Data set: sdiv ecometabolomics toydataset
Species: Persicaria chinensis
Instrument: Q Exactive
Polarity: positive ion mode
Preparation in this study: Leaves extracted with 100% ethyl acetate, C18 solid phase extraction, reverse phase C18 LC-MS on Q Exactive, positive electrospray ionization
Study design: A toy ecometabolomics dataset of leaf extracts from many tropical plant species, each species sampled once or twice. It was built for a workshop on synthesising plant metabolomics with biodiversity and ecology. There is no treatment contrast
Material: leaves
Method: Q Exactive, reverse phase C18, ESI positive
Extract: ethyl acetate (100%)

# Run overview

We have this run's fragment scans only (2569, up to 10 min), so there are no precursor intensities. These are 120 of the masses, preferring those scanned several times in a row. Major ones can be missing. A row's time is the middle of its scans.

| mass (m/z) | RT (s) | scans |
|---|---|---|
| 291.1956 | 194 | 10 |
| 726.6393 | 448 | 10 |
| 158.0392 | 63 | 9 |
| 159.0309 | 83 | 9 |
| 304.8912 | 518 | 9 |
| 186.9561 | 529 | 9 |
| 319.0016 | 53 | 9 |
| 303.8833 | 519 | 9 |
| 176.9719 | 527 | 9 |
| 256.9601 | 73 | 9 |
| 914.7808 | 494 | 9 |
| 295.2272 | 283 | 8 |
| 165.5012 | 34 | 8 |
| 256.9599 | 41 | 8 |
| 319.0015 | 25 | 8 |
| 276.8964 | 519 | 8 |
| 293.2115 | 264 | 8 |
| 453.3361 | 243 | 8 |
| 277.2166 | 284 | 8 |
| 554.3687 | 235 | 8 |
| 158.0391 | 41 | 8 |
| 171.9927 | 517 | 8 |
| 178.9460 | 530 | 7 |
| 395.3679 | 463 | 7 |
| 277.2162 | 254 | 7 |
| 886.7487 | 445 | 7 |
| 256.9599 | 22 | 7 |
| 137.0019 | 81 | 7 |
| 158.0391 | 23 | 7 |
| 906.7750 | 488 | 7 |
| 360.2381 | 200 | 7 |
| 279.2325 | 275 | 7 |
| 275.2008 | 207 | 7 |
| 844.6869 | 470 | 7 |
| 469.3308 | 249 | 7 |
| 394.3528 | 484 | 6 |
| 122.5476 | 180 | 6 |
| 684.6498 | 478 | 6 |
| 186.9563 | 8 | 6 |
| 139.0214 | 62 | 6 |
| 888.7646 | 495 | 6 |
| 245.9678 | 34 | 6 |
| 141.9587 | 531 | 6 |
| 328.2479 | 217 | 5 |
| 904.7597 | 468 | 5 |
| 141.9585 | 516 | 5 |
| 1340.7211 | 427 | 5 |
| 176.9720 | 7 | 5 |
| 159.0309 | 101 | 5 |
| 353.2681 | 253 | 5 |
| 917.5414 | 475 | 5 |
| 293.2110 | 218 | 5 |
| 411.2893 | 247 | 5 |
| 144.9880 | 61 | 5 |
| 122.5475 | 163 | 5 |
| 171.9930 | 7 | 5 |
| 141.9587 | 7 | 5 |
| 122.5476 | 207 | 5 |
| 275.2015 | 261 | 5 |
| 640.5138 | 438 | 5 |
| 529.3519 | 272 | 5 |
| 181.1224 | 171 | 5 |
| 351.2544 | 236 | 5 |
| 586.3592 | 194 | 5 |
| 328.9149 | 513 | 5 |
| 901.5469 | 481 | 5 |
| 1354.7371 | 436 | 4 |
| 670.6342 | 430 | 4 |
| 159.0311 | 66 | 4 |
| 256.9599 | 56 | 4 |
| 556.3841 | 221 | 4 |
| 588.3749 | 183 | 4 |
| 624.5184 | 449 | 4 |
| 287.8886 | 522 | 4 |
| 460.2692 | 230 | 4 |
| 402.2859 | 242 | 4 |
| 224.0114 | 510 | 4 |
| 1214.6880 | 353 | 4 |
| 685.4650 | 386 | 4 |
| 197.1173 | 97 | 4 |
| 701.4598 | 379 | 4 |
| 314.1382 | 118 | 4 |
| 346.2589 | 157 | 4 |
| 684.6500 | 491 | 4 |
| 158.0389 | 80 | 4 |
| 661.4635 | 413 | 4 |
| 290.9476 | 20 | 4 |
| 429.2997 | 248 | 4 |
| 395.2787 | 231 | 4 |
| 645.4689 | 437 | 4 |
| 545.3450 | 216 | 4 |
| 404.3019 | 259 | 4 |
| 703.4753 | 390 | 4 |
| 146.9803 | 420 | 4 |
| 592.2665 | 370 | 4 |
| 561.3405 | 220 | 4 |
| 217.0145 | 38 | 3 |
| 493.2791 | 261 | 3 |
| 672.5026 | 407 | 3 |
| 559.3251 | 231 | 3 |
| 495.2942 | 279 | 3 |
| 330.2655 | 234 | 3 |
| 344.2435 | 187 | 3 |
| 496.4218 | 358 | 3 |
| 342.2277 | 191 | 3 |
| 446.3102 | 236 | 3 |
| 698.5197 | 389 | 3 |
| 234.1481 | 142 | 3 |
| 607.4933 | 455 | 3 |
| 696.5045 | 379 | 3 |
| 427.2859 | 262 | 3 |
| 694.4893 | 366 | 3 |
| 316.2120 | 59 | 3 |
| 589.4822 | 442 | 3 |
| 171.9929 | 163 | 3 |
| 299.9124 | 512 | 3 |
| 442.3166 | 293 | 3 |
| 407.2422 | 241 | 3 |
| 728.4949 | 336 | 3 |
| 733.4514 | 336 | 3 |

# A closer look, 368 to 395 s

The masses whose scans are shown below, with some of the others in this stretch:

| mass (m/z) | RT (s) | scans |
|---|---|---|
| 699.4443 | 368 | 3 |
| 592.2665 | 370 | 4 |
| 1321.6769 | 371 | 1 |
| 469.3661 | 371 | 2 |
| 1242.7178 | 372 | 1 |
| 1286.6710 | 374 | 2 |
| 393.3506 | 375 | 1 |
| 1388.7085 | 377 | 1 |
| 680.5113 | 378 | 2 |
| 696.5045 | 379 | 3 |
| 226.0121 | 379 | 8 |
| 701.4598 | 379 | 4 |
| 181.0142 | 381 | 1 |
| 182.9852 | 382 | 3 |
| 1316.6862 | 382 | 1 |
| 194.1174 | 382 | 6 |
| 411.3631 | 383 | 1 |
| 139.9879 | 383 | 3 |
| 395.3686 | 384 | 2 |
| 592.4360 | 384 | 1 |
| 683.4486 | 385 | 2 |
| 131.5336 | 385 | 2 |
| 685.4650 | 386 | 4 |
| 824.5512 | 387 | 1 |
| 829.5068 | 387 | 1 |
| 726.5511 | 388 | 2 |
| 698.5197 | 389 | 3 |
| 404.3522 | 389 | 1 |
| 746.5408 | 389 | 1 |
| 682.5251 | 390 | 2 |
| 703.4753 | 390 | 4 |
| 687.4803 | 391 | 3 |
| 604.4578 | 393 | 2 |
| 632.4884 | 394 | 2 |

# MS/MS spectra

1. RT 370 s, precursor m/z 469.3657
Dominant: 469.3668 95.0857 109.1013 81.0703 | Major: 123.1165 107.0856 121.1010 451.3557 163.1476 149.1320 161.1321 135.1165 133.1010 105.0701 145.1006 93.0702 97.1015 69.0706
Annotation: C31H49O3+; most likely C31H48O3 as [M+H]+. No structure assigned.
Assigned peaks: 69.0706 C5H9+; 81.0703 C6H9+; 93.0702 C7H9+; 95.0857 C7H11+; 97.1015 C7H13+; 105.0701 C8H9+; 107.0856 C8H11+; 109.1013 C8H13+; 121.1010 C9H13+; 123.1165 C9H15+; 133.1010 C10H13+; 135.1165 C10H15+; 145.1006 C11H13+; 149.1320 C11H17+; 161.1321 C12H17+; 163.1476 C12H19+; 451.3557 C31H47O2+ loss of H2O; 469.3668 C31H49O3+ (precursor)

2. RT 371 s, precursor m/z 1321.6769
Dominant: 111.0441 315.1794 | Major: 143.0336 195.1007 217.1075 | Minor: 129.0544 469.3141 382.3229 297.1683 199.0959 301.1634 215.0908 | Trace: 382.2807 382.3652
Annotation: Ion formula probably C64H105O28+.
Assigned peaks: 111.0441 C6H7O2+; 129.0544 C6H9O3+; 143.0336 C6H7O4+; 195.1007 C11H15O3+; 199.0959 C10H15O4+; 215.0908 C10H15O5+; 217.1075 C10H17O5+; 297.1683 C16H25O5+; 301.1634 C15H25O6+; 315.1794 C16H27O6+; 382.3229 C27H42O+•

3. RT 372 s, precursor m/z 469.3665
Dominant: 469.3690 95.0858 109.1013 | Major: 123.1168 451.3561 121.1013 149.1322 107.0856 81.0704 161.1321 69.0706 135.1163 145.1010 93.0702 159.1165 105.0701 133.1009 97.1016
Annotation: C31H49O3+; most likely C31H48O3 as [M+H]+. No structure assigned.
Assigned peaks: 69.0706 C5H9+; 81.0704 C6H9+; 93.0702 C7H9+; 95.0858 C7H11+; 97.1016 C7H13+; 105.0701 C8H9+; 107.0856 C8H11+; 109.1013 C8H13+; 121.1013 C9H13+; 123.1168 C9H15+; 133.1009 C10H13+; 135.1163 C10H15+; 145.1010 C11H13+; 149.1322 C11H17+; 159.1165 C12H15+; 161.1321 C12H17+; 451.3561 C31H47O2+ loss of H2O; 469.3690 C31H49O3+ (precursor)

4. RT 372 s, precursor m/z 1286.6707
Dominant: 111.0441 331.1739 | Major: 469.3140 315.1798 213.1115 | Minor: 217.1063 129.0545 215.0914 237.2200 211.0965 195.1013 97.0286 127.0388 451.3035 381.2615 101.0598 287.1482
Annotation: C60H104NO28+; most likely C60H100O28 as [M+NH4]+. No structure assigned.
Assigned peaks: 97.0286 C5H5O2+; 101.0598 C5H9O2+; 111.0441 C6H7O2+; 127.0388 C6H7O3+; 129.0545 C6H9O3+; 195.1013 C11H15O3+; 211.0965 C11H15O4+; 213.1115 C11H17O4+; 215.0914 C10H15O5+; 217.1063 C10H17O5+; 287.1482 C14H23O6+; 315.1798 C16H27O6+; 331.1739 C16H27O7+

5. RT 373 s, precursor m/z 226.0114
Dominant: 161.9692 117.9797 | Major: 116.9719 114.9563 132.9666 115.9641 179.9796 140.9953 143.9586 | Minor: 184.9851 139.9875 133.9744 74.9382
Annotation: Reads as inorganic or metal-containing ion.

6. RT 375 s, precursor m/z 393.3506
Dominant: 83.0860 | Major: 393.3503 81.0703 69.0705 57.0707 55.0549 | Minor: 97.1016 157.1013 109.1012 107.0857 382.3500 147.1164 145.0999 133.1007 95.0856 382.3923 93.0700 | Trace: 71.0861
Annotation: Ion formula probably C29H45+.
Assigned peaks: 55.0549 C4H7+; 57.0707 C4H9+; 69.0705 C5H9+; 81.0703 C6H9+; 83.0860 C6H11+; 93.0700 C7H9+; 95.0856 C7H11+; 97.1016 C7H13+; 107.0857 C8H11+; 109.1012 C8H13+; 133.1007 C10H13+; 147.1164 C11H15+; 157.1013 C12H13+; 393.3503 C29H45+ (precursor)
Structure candidates, most likely first: 7alpha-Hydroxystigmasterol, CCC(C=CC(C)C1CCC2C3C(O)C=C4CC(O)CCC4(C)C3CCC12C)C(C)C as [M+H-2H2O]+ (0.08); CCC(C=CC(C)C1CCC2C3C=CC4=CC=CCC4(C)C3CCC12C)C(C)C as [M+H]+ (0.05); CCC(C=CC(C)C1CCC2C3CC=C4CC(O)CC(O)C4(C)C3CCC12C)C(C)C as [M+H-2H2O]+ (0.05); none of these (0.82)

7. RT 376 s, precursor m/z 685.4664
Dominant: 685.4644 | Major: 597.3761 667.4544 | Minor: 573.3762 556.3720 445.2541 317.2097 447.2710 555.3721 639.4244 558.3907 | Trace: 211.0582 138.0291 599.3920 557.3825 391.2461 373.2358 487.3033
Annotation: Precursor loses H2O to 667.4544, C2H6O to 639.4244. By mass alone: 138.0291 C5H4N3O2+. Tentative formulas, best first: C39H66NaO8+ 0.25.

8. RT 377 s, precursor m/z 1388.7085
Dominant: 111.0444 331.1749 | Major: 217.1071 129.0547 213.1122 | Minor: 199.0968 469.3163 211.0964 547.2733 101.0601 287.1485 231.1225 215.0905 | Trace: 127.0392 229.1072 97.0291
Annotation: Ion formula probably C64H110NO31+.
Assigned peaks: 101.0601 C5H9O2+; 111.0444 C6H7O2+; 129.0547 C6H9O3+; 199.0968 C10H15O4+; 211.0964 C11H15O4+; 213.1122 C11H17O4+; 215.0905 C10H15O5+; 217.1071 C10H17O5+; 231.1225 C11H19O5+; 287.1485 C14H23O6+; 331.1749 C16H27O7+; 469.3163 C26H45O7+
Structure candidates for C64H106O31 [M+NH4]+, most likely first: CC1OC(OC2C(O)C(CO)OC(OC3COC(OC4CCC5(C)C(CCC6(C)C5CC=C5C7CC(C)(CO)CCC7(CO)C(O)CC56C)C4(C)C)C(OC4OC(CO)C(O)C(O)C4O)C3O)C2OC2OCC(O)C(OC3OC(CO)C(O)C(O)C3O)C2O)C(O)C(O)C1O (0.07); COC1(CCC(C)COC2OC(CO)C(O)C(O)C2O)OC2CC3C4CC=C5CC(OC6OC(CO)C(OC7OC(C)C(OC8OC(C)C(O)C(O)C8OC8OC(CO)C(O)C(O)C8O)C(O)C7O)C(O)C6OC6OC(C)C(O)C(O)C6O)CCC5(C)C4CCC3(C)C2C1C (0.06); CC(C)=CC(CC(C)(O)C1C2CC3(CO2)C1CCC1C2(C)CCC(OC4OCC(O)C(OC5OC(COC6OC(CO)C(O)C(O)C6O)C(O)C(O)C5OC5OCC(O)C(O)C5O)C4OC4OC(C)C(O)C(O)C4O)C(C)(C)C2CCC13C)OC1OC(CO)C(O)C(O)C1O (0.04); COC1(CCC(C)COC2OC(CO)C(O)C(O)C2O)OC2CC3C4CC=C5CC(OC6OC(CO)C(OC7OC(C)C(OC8OC(C)C(OC9OC(CO)C(O)C(O)C9O)C(O)C8O)C(O)C7O)C(O)C6OC6OC(C)C(O)C(O)C6O)CCC5(C)C4CCC3(C)C2C1C (0.03); none of these (0.80)

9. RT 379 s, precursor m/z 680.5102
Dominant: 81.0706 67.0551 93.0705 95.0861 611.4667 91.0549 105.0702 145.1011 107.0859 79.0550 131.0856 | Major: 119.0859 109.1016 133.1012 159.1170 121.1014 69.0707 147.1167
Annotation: Ion formula probably C39H70NO8+.
Assigned peaks: 67.0551 C5H7+; 69.0707 C5H9+; 79.0550 C6H7+; 81.0706 C6H9+; 91.0549 C7H7+; 93.0705 C7H9+; 95.0861 C7H11+; 105.0702 C8H9+; 107.0859 C8H11+; 109.1016 C8H13+; 119.0859 C9H11+; 121.1014 C9H13+; 131.0856 C10H11+; 133.1012 C10H13+; 145.1011 C11H13+; 147.1167 C11H15+; 159.1170 C12H15+

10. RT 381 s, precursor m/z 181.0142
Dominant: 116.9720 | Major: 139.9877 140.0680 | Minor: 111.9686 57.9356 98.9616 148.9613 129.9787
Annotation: Reads as inorganic or metal-containing ion.

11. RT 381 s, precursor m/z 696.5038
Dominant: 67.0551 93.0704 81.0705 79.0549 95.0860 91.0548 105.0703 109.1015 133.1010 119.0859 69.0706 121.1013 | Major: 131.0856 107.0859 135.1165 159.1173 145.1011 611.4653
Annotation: Tentative formulas, best first: C39H70NO9+ 0.50. If right, neutral C39H69NO9, [M+H]+. Assuming C39H70NO9+: assigned ions: 159.1173 C12H15+, 145.1011 C11H13+, 135.1165 C10H15+, 133.1010 C10H13+, 131.0856 C10H11+, 121.1013 C9H13+, 119.0859 C9H11+, 109.1015 C8H13+, 107.0859 C8H11+, 105.0703 C8H9+, 95.0860 C7H11+, 93.0704 C7H9+, 91.0548 C7H7+, 81.0705 C6H9+, 79.0549 C6H7+, 69.0706 C5H9+, 67.0551 C5H7+.

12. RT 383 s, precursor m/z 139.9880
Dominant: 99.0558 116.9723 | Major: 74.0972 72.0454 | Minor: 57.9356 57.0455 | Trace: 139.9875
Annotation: Reads as inorganic or metal-containing ion. This scan alone may not settle the call.

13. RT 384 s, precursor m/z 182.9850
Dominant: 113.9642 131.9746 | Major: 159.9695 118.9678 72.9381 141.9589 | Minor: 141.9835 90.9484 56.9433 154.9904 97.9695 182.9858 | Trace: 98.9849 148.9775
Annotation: Reads as inorganic or metal-containing ion.

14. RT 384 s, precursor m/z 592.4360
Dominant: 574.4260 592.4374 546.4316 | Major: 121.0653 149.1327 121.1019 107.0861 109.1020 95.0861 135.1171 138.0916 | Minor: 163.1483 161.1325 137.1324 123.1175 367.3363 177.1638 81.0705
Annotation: Ion formula probably C38H58NO4+.
Assigned peaks: 81.0705 C6H9+; 95.0861 C7H11+; 107.0861 C8H11+; 109.1020 C8H13+; 121.0653 C8H9O+; 121.1019 C9H13+; 123.1175 C9H15+; 135.1171 C10H15+; 137.1324 C10H17+; 138.0916 C8H12NO+; 149.1327 C11H17+; 161.1325 C12H17+; 163.1483 C12H19+; 177.1638 C13H21+; 367.3363 C27H43+; 546.4316 C37H56NO2+ loss of CH2O2; 574.4260 C38H56NO3+ loss of H2O; 592.4374 C38H58NO4+ (precursor)

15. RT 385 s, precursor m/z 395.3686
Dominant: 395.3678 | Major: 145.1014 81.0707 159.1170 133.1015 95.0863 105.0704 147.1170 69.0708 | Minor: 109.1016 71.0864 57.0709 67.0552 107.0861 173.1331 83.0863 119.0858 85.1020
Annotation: C29H47+; most likely C29H50O2 as [M+H-2H2O]+. No structure assigned. Class: Steroids and steroid derivatives.
Assigned peaks: 57.0709 C4H9+; 67.0552 C5H7+; 69.0708 C5H9+; 71.0864 C5H11+; 81.0707 C6H9+; 83.0863 C6H11+; 85.1020 C6H13+; 95.0863 C7H11+; 105.0704 C8H9+; 107.0861 C8H11+; 109.1016 C8H13+; 119.0858 C9H11+; 133.1015 C10H13+; 145.1014 C11H13+; 147.1170 C11H15+; 159.1170 C12H15+; 173.1331 C13H17+; 395.3678 C29H47+ (precursor)

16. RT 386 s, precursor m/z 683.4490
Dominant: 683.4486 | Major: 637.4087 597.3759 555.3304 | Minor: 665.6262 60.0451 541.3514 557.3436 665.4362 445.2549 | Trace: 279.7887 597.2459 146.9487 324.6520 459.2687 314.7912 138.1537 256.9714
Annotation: Precursor loses C2H6O to 637.4087. By mass alone: 60.0451 C2H6NO+. Tentative formulas, best first: C36H63N2O10+ 0.17.

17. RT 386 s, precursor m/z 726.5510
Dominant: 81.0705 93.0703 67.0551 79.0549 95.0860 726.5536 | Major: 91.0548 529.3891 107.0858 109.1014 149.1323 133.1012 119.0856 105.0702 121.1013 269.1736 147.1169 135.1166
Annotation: Ion formula probably C41H76NO9+.
Assigned peaks: 67.0551 C5H7+; 79.0549 C6H7+; 81.0705 C6H9+; 91.0548 C7H7+; 93.0703 C7H9+; 95.0860 C7H11+; 105.0702 C8H9+; 107.0858 C8H11+; 109.1014 C8H13+; 119.0856 C9H11+; 121.1013 C9H13+; 133.1012 C10H13+; 135.1166 C10H15+; 147.1169 C11H15+; 149.1323 C11H17+; 269.1736 C15H25O4+; 726.5536 C41H76NO9+ (precursor)

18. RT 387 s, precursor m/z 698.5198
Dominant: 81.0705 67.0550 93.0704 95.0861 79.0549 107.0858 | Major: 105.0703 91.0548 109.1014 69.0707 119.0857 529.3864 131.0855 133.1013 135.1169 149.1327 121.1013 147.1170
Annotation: Tentative formulas, best first: C39H72NO9+ 0.58. If right, neutral C39H71NO9, [M+H]+. Assuming C39H72NO9+: peaks explained: 149.1327 C11H17+, 147.1170 C11H15+, 135.1169 C10H15+, 133.1013 C10H13+, 131.0855 C10H11+, 121.1013 C9H13+, 119.0857 C9H11+, 109.1014 C8H13+, 107.0858 C8H11+, 105.0703 C8H9+, 95.0861 C7H11+, 93.0704 C7H9+, 91.0548 C7H7+, 81.0705 C6H9+, 79.0549 C6H7+, 69.0707 C5H9+, 67.0550 C5H7+.

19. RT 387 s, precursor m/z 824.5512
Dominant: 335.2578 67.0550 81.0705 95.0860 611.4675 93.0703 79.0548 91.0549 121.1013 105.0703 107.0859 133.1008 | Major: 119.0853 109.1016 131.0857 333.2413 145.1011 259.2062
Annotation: By mass alone: 145.1011 C11H13+, 133.1008 C10H13+, 131.0857 C10H11+, 121.1013 C9H13+, 119.0853 C9H11+, 109.1016 C8H13+, 107.0859 C8H11+, 105.0703 C8H9+, 95.0860 C7H11+, 93.0703 C7H9+, 91.0549 C7H7+, 81.0705 C6H9+, 79.0548 C6H7+, 67.0550 C5H7+.

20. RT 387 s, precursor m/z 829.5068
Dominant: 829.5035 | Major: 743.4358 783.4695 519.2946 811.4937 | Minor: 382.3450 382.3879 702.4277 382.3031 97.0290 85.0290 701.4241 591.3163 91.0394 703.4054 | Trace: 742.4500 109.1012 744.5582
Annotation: Precursor loses C2H6O to 783.4695. By mass alone: 109.1012 C8H13+, 97.0290 C5H5O2+, 91.0394 C3H7O3+, 85.0290 C4H5O2+.

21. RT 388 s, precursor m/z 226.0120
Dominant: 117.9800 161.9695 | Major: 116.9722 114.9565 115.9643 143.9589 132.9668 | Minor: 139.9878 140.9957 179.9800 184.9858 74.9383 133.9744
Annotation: Reads as inorganic or metal-containing ion.

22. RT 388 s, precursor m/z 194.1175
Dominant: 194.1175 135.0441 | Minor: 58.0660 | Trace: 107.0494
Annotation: C11H16NO2+; most likely C11H16NO2 as [M]+. No structure assigned.
Assigned peaks: 58.0660 C3H8N+; 107.0494 C7H7O+ loss of C4H9NO; 135.0441 C8H7O2+ loss of C3H9N; 194.1175 C11H16NO2+ (precursor)
Structure candidates for C11H16NO2 [M]+, most likely first: (4-carboxyphenyl)methyl-trimethylazanium, C[N+](C)(C)Cc1ccc(C(=O)O)cc1 (0.57); (3-carboxyphenyl)methyl-trimethylazanium, C[N+](C)(C)Cc1cccc(C(=O)O)c1 (0.06); none of these (0.37)

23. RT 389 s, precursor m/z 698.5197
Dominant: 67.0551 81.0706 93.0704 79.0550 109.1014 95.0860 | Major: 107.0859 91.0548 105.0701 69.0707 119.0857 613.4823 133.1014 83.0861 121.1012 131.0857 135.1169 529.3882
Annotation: Tentative formulas, best first: C39H72NO9+ 0.61. If right, neutral C39H71NO9, [M+H]+. Assuming C39H72NO9+: peaks explained: 135.1169 C10H15+, 133.1014 C10H13+, 131.0857 C10H11+, 121.1012 C9H13+, 119.0857 C9H11+, 109.1014 C8H13+, 107.0859 C8H11+, 105.0701 C8H9+, 95.0860 C7H11+, 93.0704 C7H9+, 91.0548 C7H7+, 83.0861 C6H11+, 81.0706 C6H9+, 79.0550 C6H7+, 69.0707 C5H9+, 67.0551 C5H7+.

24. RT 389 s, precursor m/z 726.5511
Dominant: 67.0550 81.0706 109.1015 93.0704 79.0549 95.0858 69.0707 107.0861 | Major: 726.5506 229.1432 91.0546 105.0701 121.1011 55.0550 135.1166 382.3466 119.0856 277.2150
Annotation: Ion formula probably C41H76NO9+.
Assigned peaks: 55.0550 C4H7+; 67.0550 C5H7+; 69.0707 C5H9+; 79.0549 C6H7+; 81.0706 C6H9+; 91.0546 C7H7+; 93.0704 C7H9+; 95.0858 C7H11+; 105.0701 C8H9+; 107.0861 C8H11+; 109.1015 C8H13+; 119.0856 C9H11+; 121.1011 C9H13+; 135.1166 C10H15+; 229.1432 C12H21O4+; 277.2150 C18H29O2+; 382.3466 C27H44N+; 726.5506 C41H76NO9+ (precursor)

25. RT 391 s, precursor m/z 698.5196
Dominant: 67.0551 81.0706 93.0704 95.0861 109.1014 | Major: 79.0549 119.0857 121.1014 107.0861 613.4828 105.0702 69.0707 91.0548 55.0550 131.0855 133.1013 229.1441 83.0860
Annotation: Ion formula probably C39H72NO9+. This ion alone may not settle the call.
Assigned peaks: 55.0550 C4H7+; 67.0551 C5H7+; 69.0707 C5H9+; 79.0549 C6H7+; 81.0706 C6H9+; 83.0860 C6H11+; 91.0548 C7H7+; 93.0704 C7H9+; 95.0861 C7H11+; 105.0702 C8H9+; 107.0861 C8H11+; 109.1014 C8H13+; 119.0857 C9H11+; 121.1014 C9H13+; 131.0855 C10H11+; 133.1013 C10H13+; 229.1441 C12H21O4+

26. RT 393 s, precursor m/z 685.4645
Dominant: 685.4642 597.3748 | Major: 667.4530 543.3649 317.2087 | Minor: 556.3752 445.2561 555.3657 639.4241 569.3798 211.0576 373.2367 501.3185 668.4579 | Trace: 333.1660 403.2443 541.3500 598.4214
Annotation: Precursor loses H2O to 667.4530, C2H6O to 639.4241. Tentative formulas, best first: C39H66NaO8+ 0.76. If right, neutral C39H66O8, [M+Na]+. Assuming C39H66NaO8+: peaks explained: 667.4530 C39H64NaO7+, 639.4241 C37H60NaO7+, 597.3748 C34H54NaO7+, 569.3798 C33H54NaO6+, 555.3657 C32H52NaO6+, 543.3649 C31H52NaO6+, 501.3185 C28H46NaO6+, 445.2561 C24H38NaO6+, 403.2443 C22H36NaO5+, 317.2087 C18H30NaO3+, 211.0576 C8H12NaO5+.

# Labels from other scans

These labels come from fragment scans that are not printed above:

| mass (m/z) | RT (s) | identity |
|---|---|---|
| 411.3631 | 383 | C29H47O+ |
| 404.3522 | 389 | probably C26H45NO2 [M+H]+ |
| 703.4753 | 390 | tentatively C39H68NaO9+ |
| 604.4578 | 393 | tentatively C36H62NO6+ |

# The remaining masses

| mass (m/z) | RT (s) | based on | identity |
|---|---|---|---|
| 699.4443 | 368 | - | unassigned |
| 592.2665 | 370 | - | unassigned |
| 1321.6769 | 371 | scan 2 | tentatively C64H105O28+ |
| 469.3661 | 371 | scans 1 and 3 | probably C31H48O3 [M+H]+ |
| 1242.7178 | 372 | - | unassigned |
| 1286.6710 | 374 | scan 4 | probably C60H100O28 [M+NH4]+ |
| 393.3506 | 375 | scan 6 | tentatively C29H45+ |
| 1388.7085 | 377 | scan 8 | tentatively C64H110NO31+ |
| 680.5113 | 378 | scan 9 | tentatively C39H70NO8+ |
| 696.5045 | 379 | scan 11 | unassigned |
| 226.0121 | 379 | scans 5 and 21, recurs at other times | probably an inorganic or metal-containing ion (perhaps background, or a peak's tail) |
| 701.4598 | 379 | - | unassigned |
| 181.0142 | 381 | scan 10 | probably an inorganic or metal-containing ion |
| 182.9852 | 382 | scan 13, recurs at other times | probably an inorganic or metal-containing ion (perhaps background, or a peak's tail) |
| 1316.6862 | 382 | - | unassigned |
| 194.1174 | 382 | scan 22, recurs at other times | probably C11H16NO2 [M]+ (perhaps background, or a peak's tail) |
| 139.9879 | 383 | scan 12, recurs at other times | probably an inorganic or metal-containing ion (perhaps background, or a peak's tail) |
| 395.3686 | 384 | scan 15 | probably C29H50O2 [M+H-2H2O]+ |
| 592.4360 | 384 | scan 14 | tentatively C38H58NO4+ |
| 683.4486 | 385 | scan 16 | unassigned |
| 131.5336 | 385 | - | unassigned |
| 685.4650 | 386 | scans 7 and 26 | unassigned |
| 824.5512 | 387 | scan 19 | unassigned |
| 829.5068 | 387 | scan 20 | unassigned |
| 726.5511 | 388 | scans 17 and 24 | tentatively C41H76NO9+ |
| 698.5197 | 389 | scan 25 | tentatively C39H72NO9+ |
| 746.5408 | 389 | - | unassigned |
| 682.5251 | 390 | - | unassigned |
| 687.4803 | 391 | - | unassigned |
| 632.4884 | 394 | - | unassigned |